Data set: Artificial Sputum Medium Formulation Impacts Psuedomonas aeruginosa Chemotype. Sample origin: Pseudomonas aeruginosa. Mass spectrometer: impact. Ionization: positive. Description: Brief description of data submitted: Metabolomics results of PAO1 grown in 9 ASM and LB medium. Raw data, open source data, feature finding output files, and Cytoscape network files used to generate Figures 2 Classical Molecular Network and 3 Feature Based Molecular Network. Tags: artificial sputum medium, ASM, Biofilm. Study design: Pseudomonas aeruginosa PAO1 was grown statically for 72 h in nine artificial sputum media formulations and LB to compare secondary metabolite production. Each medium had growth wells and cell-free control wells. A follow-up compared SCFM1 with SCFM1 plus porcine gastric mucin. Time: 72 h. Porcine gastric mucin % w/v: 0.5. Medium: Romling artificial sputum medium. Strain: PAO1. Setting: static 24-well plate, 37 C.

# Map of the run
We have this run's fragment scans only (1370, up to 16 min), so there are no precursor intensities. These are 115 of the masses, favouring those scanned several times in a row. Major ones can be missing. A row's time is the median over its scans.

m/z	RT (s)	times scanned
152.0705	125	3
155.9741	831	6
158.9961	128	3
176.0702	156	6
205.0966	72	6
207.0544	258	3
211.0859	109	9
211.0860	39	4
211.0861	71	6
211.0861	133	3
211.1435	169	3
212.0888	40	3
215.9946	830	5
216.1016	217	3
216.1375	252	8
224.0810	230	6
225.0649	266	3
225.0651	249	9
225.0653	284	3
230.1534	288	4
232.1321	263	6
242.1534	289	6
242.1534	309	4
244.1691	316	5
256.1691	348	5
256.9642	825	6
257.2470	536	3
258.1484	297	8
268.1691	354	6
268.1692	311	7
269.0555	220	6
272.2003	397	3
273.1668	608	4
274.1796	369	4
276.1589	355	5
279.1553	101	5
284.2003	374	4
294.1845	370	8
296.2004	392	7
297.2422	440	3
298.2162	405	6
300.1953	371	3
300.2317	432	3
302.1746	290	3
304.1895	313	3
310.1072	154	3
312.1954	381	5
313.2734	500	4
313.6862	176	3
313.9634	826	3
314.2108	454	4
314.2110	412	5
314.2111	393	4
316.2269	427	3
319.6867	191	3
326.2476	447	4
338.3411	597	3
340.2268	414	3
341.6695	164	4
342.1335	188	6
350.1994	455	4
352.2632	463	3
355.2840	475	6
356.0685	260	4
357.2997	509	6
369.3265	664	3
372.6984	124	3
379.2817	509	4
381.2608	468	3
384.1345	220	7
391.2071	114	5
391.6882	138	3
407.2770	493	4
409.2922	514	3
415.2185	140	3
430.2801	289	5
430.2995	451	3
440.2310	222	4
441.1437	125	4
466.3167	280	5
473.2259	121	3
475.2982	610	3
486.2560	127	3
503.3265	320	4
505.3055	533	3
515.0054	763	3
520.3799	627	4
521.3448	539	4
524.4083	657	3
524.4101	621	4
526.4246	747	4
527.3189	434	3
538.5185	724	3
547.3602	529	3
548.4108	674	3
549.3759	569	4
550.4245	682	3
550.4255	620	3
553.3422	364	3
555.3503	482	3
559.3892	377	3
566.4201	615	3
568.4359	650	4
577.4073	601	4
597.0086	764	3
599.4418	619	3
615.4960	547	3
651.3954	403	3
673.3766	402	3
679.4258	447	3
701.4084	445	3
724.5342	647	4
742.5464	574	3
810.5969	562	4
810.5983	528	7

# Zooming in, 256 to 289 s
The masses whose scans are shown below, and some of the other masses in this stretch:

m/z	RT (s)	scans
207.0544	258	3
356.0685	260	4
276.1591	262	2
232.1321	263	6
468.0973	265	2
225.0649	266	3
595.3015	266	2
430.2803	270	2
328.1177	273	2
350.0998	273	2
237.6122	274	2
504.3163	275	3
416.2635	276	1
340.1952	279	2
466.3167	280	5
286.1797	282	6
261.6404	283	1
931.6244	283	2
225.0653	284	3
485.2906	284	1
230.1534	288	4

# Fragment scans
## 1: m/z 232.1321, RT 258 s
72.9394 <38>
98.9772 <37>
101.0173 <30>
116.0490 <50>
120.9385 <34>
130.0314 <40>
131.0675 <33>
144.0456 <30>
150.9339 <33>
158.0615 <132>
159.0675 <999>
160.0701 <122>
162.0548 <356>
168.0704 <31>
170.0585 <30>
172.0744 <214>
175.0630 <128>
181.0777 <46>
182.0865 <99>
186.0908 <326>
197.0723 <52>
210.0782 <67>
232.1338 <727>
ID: C14H18NO2+; most likely C14H17NO2 as [M+H]+. No structure assigned. This scan alone may not settle the call.
Ranked candidates for C14H17NO2 [M+H]+: 0.46 1-hydroxy-2-pentylquinolin-4-one, CCCCCc1cc(=O)c2ccccc2n1O; 0.54 other
Fragment ions: m/z 116.0490 C8H6N+; m/z 159.0675 C10H9NO+•; m/z 162.0548 C9H8NO2+ (loss of C5H10); m/z 172.0744 C11H10NO+ (loss of C3H8O); m/z 175.0630 C10H9NO2+•; m/z 186.0908 C12H12NO+ (loss of C2H6O); m/z 232.1338 C14H18NO2+ precursor

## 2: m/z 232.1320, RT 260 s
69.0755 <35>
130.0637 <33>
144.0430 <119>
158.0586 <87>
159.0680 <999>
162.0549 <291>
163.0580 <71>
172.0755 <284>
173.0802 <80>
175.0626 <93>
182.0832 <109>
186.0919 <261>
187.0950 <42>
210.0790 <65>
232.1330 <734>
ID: C14H18NO2+; most likely C14H17NO2 as [M+H]+. No structure assigned. This scan alone may not settle the call.
Ranked candidates for C14H17NO2 [M+H]+: 0.45 1-hydroxy-2-pentylquinolin-4-one, CCCCCc1cc(=O)c2ccccc2n1O; 0.55 other
Fragment ions: m/z 159.0680 C10H9NO+•; m/z 162.0549 C9H8NO2+ (loss of C5H10); m/z 172.0755 C11H10NO+ (loss of C3H8O); m/z 186.0919 C12H12NO+ (loss of C2H6O); m/z 232.1330 C14H18NO2+ precursor

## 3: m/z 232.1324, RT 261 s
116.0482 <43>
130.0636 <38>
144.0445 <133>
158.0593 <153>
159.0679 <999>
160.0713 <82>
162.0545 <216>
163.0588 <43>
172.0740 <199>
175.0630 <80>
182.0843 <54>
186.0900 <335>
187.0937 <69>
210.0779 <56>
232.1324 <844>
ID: C14H18NO2+; most likely C14H17NO2 as [M+H]+. No structure assigned. Class: Quinolines and derivatives. This scan alone may not settle the call.
Ranked candidates for C14H17NO2 [M+H]+: 0.45 1-hydroxy-2-pentylquinolin-4-one, CCCCCc1cc(=O)c2ccccc2n1O; 0.55 other
Fragment ions: m/z 144.0445 C9H6NO+ (loss of C5H12O); m/z 158.0593 C10H8NO+ (loss of C4H10O); m/z 159.0679 C10H9NO+•; m/z 162.0545 C9H8NO2+ (loss of C5H10); m/z 186.0900 C12H12NO+ (loss of C2H6O); m/z 232.1324 C14H18NO2+ precursor

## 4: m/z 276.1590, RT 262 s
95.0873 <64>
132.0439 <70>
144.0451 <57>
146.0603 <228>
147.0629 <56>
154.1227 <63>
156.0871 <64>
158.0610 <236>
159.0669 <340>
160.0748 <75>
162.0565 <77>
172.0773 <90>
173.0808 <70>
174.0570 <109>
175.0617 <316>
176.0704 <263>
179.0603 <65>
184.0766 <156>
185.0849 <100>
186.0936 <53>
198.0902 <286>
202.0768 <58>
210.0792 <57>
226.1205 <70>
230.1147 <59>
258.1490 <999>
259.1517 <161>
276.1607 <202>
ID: C16H22NO3+; most likely C16H21NO3 as [M+H]+. No structure assigned.
Fragment ions: m/z 132.0439 C8H6NO+; m/z 146.0603 C9H8NO+; m/z 154.1227 C9H16NO+; m/z 159.0669 C10H9NO+•; m/z 160.0748 C10H10NO+; m/z 175.0617 C10H9NO2+•; m/z 176.0704 C10H10NO2+; m/z 198.0902 C13H12NO+; m/z 258.1490 C16H20NO2+ (loss of H2O); m/z 276.1607 C16H22NO3+ precursor

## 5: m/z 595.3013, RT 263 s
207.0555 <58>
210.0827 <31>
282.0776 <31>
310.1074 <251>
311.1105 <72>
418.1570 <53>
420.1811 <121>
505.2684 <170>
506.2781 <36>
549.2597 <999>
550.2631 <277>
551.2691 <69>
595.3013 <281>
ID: Neutral losses: C2H6O to 549.2597. Candidate ion formulas, none certain: C28H48N2NaO8S+ 0.11.

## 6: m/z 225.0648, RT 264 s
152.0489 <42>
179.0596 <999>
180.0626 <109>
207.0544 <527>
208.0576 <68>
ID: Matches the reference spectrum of phenazine-1-carboxylic acid. Formula C13H8N2O2, ion [M+H]+, structure O=C(O)c1cccc2nc3ccccc3nc12.
Fragment ions: m/z 152.0489 C11H6N+ (loss of C2H3NO2); m/z 179.0596 C12H7N2+ (loss of CH2O2); m/z 207.0544 C13H7N2O+ (loss of H2O)

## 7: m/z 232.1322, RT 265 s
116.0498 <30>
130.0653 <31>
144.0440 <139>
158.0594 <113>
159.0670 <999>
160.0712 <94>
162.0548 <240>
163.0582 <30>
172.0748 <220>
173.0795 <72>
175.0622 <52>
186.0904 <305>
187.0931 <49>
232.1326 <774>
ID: [M+H]+ of C14H17NO2; best candidate, uncertain: 1-hydroxy-2-pentylquinolin-4-one, CCCCCc1cc(=O)c2ccccc2n1O.
Ranked candidates for C14H17NO2 [M+H]+: 0.59 1-hydroxy-2-pentylquinolin-4-one, CCCCCc1cc(=O)c2ccccc2n1O; 0.41 other
Fragment ions: m/z 144.0440 C9H6NO+ (loss of C5H12O); m/z 158.0594 C10H8NO+ (loss of C4H10O); m/z 159.0670 C10H9NO+•; m/z 162.0548 C9H8NO2+ (loss of C5H10); m/z 172.0748 C11H10NO+ (loss of C3H8O); m/z 186.0904 C12H12NO+ (loss of C2H6O); m/z 232.1326 C14H18NO2+ precursor

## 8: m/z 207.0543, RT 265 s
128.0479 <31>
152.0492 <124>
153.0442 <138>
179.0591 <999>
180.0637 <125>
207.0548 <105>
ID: Composition C13H7N2O+; not identified further. This scan alone may not settle the call.
Fragment ions: m/z 152.0492 C11H6N+ (loss of C2HNO); m/z 179.0591 C12H7N2+ (loss of CO); m/z 207.0548 C13H7N2O+ precursor

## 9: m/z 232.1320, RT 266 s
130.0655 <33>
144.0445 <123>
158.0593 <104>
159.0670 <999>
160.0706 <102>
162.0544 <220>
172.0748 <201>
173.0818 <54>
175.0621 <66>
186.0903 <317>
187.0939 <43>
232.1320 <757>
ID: [M+H]+ of C14H17NO2; best candidate, uncertain: 1-hydroxy-2-pentylquinolin-4-one, CCCCCc1cc(=O)c2ccccc2n1O.
Ranked candidates for C14H17NO2 [M+H]+: 0.59 1-hydroxy-2-pentylquinolin-4-one, CCCCCc1cc(=O)c2ccccc2n1O; 0.41 other
Fragment ions: m/z 144.0445 C9H6NO+ (loss of C5H12O); m/z 158.0593 C10H8NO+ (loss of C4H10O); m/z 159.0670 C10H9NO+•; m/z 162.0544 C9H8NO2+ (loss of C5H10); m/z 172.0748 C11H10NO+ (loss of C3H8O); m/z 186.0903 C12H12NO+ (loss of C2H6O); m/z 232.1320 C14H18NO2+ precursor

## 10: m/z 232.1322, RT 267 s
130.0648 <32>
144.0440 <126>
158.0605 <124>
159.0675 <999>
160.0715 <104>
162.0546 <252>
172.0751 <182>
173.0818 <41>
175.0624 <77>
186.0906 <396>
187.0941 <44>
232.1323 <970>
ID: [M+H]+ of C14H17NO2; best candidate, uncertain: 1-hydroxy-2-pentylquinolin-4-one, CCCCCc1cc(=O)c2ccccc2n1O.
Ranked candidates for C14H17NO2 [M+H]+: 0.59 1-hydroxy-2-pentylquinolin-4-one, CCCCCc1cc(=O)c2ccccc2n1O; 0.41 other
Fragment ions: m/z 144.0440 C9H6NO+ (loss of C5H12O); m/z 158.0605 C10H8NO+ (loss of C4H10O); m/z 159.0675 C10H9NO+•; m/z 162.0546 C9H8NO2+ (loss of C5H10); m/z 172.0751 C11H10NO+ (loss of C3H8O); m/z 186.0906 C12H12NO+ (loss of C2H6O); m/z 232.1323 C14H18NO2+ precursor

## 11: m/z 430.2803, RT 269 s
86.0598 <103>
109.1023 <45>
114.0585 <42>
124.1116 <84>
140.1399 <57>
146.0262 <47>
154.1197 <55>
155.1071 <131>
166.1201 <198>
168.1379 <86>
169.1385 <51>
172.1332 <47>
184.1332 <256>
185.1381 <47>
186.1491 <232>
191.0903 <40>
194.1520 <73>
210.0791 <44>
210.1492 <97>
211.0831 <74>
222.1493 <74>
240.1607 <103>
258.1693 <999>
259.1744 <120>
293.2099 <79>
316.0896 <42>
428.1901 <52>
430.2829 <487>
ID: Fragments with one fitting formula: 155.1071 C9H15O2+, 124.1116 C8H14N+, 86.0598 C4H8NO+.

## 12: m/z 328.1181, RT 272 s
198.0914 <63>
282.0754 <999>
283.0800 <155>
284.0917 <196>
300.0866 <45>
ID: C18H18NO5+; most likely C18H17NO5 as [M+H]+. No structure assigned.
Fragment ions: m/z 198.0914 C13H12NO+; m/z 282.0754 C16H12NO4+ (loss of C2H6O); m/z 284.0917 C16H14NO4+ (loss of C2H4O); m/z 300.0866 C16H14NO5+ (loss of C2H4)

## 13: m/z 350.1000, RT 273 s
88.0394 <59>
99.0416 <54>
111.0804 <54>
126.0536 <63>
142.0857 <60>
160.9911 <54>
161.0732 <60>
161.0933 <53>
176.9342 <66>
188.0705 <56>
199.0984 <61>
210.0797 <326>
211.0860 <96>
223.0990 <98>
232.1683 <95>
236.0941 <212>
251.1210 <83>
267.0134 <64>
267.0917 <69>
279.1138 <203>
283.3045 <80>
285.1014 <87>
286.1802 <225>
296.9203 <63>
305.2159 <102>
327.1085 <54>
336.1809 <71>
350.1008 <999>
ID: Comes out with scan 12, and together they fit one molecule, C18H17NO5, as [M+H]+ there and [M+Na]+ here. That would make the ion C18H17NNaO5+.

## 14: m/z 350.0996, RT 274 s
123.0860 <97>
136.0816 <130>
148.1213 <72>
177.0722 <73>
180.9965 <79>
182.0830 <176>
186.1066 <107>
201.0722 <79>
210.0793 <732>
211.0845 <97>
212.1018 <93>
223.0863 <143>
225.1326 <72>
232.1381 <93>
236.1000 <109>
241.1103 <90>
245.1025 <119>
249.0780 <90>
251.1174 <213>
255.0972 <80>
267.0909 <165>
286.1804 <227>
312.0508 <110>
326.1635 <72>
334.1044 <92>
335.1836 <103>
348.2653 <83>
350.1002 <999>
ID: Elutes with scan 12, and the two masses fit one molecule, C18H17NO5, as [M+H]+ there and [M+Na]+ here. The ion is then C18H17NNaO5+.

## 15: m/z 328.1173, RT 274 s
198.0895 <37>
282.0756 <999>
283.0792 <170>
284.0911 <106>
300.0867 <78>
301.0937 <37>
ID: C18H18NO5+; most likely C18H17NO5 as [M+H]+. No structure assigned.
Fragment ions: m/z 282.0756 C16H12NO4+ (loss of C2H6O); m/z 284.0911 C16H14NO4+ (loss of C2H4O); m/z 300.0867 C16H14NO5+ (loss of C2H4)

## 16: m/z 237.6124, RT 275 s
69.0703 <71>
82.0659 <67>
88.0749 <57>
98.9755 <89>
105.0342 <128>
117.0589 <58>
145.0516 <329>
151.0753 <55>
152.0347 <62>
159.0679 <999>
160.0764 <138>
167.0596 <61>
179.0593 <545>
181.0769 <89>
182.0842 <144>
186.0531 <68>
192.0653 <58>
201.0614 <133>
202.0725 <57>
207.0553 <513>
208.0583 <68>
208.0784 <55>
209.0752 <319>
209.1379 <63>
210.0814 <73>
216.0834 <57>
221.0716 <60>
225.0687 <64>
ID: No annotation.

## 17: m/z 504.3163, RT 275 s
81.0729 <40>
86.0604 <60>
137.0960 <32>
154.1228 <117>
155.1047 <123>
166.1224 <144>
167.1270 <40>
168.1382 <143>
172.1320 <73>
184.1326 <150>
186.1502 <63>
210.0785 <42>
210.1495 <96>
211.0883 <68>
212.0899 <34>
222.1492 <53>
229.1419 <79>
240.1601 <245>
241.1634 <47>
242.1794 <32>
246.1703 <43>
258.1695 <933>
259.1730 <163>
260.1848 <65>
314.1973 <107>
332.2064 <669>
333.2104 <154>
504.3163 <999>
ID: Fragments with one fitting formula: 168.1382 C10H18NO+, 166.1224 C10H16NO+, 154.1228 C9H16NO+, 86.0604 C4H8NO+.

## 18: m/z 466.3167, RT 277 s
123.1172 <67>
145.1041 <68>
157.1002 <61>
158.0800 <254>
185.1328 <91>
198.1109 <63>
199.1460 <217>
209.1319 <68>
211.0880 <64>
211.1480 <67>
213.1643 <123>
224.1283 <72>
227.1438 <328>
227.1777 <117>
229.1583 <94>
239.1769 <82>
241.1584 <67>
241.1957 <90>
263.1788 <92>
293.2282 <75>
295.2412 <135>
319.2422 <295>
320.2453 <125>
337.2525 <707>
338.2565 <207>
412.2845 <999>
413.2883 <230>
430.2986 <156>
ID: [M+H]+ of C26H43NO6, probably glycocholic acid, CC(CCC(=O)NCC(=O)O)C1CCC2C3C(O)CC4CC(O)CCC4(C)C3CC(O)C12C.
Ranked candidates for C26H43NO6 [M+H]+: 0.86 glycocholic acid, CC(CCC(=O)NCC(=O)O)C1CCC2C3C(O)CC4CC(O)CCC4(C)C3CC(O)C12C; 0.14 other
Fragment ions: m/z 123.1172 C9H15+; m/z 157.1002 C12H13+; m/z 158.0800 C7H12NO3+ (*C(C)CCC(=O)NCC(=O)O); m/z 185.1328 C14H17+; m/z 209.1319 C16H17+; m/z 211.1480 C16H19+; m/z 213.1643 C16H21+; m/z 224.1283 C12H18NO3+; m/z 229.1583 C16H21O+; m/z 241.1584 C17H21O+; m/z 241.1957 C18H25+; m/z 319.2422 C24H31+; m/z 337.2525 C24H33O+; m/z 412.2845 C26H38NO3+ (loss of 3 H2O)

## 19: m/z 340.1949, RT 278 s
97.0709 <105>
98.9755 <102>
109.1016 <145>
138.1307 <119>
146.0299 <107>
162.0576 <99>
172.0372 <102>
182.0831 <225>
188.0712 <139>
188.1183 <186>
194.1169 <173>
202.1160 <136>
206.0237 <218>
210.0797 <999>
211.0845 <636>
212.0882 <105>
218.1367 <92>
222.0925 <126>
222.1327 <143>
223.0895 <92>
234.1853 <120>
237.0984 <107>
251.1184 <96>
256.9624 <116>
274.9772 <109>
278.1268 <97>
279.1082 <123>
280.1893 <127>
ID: Fragments with one fitting formula: 109.1016 C8H13+.

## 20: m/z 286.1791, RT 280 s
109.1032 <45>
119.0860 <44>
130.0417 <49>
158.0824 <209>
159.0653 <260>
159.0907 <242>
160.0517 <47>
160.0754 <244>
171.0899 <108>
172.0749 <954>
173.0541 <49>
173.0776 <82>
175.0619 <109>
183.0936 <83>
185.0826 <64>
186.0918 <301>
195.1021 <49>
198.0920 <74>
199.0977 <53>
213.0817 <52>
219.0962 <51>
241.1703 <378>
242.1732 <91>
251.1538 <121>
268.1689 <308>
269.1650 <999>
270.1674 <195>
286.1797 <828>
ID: Tentative composition C18H24NO2+.

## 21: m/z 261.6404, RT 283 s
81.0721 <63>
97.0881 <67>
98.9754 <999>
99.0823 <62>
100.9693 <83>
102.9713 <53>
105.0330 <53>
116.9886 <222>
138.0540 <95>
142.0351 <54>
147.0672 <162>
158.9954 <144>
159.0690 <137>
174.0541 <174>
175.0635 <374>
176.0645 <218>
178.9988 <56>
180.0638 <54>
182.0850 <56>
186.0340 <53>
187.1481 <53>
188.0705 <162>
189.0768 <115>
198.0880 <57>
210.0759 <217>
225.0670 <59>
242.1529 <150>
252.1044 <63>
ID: Likely inorganic or metal-containing ion. This scan alone may not settle the call.

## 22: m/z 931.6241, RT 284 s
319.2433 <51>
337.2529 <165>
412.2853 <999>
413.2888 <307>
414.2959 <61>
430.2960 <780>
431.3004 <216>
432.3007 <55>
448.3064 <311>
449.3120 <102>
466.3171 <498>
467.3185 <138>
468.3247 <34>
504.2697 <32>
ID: Elutes with scan 18, and together they fit one molecule, C26H43NO6, as [M+H]+ there and [2M+H]+ here. The ion is then C52H87N2O12+.
Fragment ions: m/z 337.2529 C24H33O+; m/z 412.2853 C26H38NO3+; m/z 430.2960 C26H40NO4+; m/z 448.3064 C26H42NO5+; m/z 466.3171 C26H44NO6+

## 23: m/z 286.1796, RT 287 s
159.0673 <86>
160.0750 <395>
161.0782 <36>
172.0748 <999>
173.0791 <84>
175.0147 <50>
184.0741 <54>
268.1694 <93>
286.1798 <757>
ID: C18H24NO2+; most likely C18H23NO2 as [M+H]+. No structure assigned. This scan alone may not settle the call.
Fragment ions: m/z 160.0750 C10H10NO+; m/z 172.0748 C11H10NO+; m/z 268.1694 C18H22NO+ (loss of H2O); m/z 286.1798 C18H24NO2+ precursor

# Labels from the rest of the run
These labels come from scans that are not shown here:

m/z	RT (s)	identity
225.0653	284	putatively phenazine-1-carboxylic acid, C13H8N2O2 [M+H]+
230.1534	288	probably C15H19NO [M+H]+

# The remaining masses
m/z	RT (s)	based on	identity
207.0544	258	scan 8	probably C13H7N2O+
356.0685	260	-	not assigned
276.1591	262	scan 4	probably C16H21NO3 [M+H]+
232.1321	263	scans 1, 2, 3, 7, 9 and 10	tentatively 1-hydroxy-2-pentylquinolin-4-one, C14H17NO2 [M+H]+
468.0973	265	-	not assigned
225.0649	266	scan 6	putatively phenazine-1-carboxylic acid, C13H8N2O2 [M+H]+
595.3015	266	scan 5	not assigned
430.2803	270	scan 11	not assigned
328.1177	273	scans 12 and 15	probably C18H17NO5 [M+H]+
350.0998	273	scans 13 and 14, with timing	probably [M+Na]+ of the molecule that gives 328.1177 (C18H17NO5)
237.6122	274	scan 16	not assigned
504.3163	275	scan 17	not assigned
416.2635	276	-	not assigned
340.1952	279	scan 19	not assigned
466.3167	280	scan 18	likely glycocholic acid, C26H43NO6 [M+H]+
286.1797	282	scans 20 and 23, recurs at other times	probably C18H23NO2 [M+H]+ (perhaps background, or a peak's tail)
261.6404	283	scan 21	probably an inorganic or metal-containing ion
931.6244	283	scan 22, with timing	probably [2M+H]+ of the molecule that gives 466.3167 (likely glycocholic acid)
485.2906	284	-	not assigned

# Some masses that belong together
- At 273 s, 2 masses probably come from one molecule, C18H17NO5: 328.1177 [M+H]+ and 350.0998 [M+Na]+.
- At 280 s, 2 masses probably come from one molecule, likely glycocholic acid (C26H43NO6): 466.3167 [M+H]+ and 931.6244 [2M+H]+.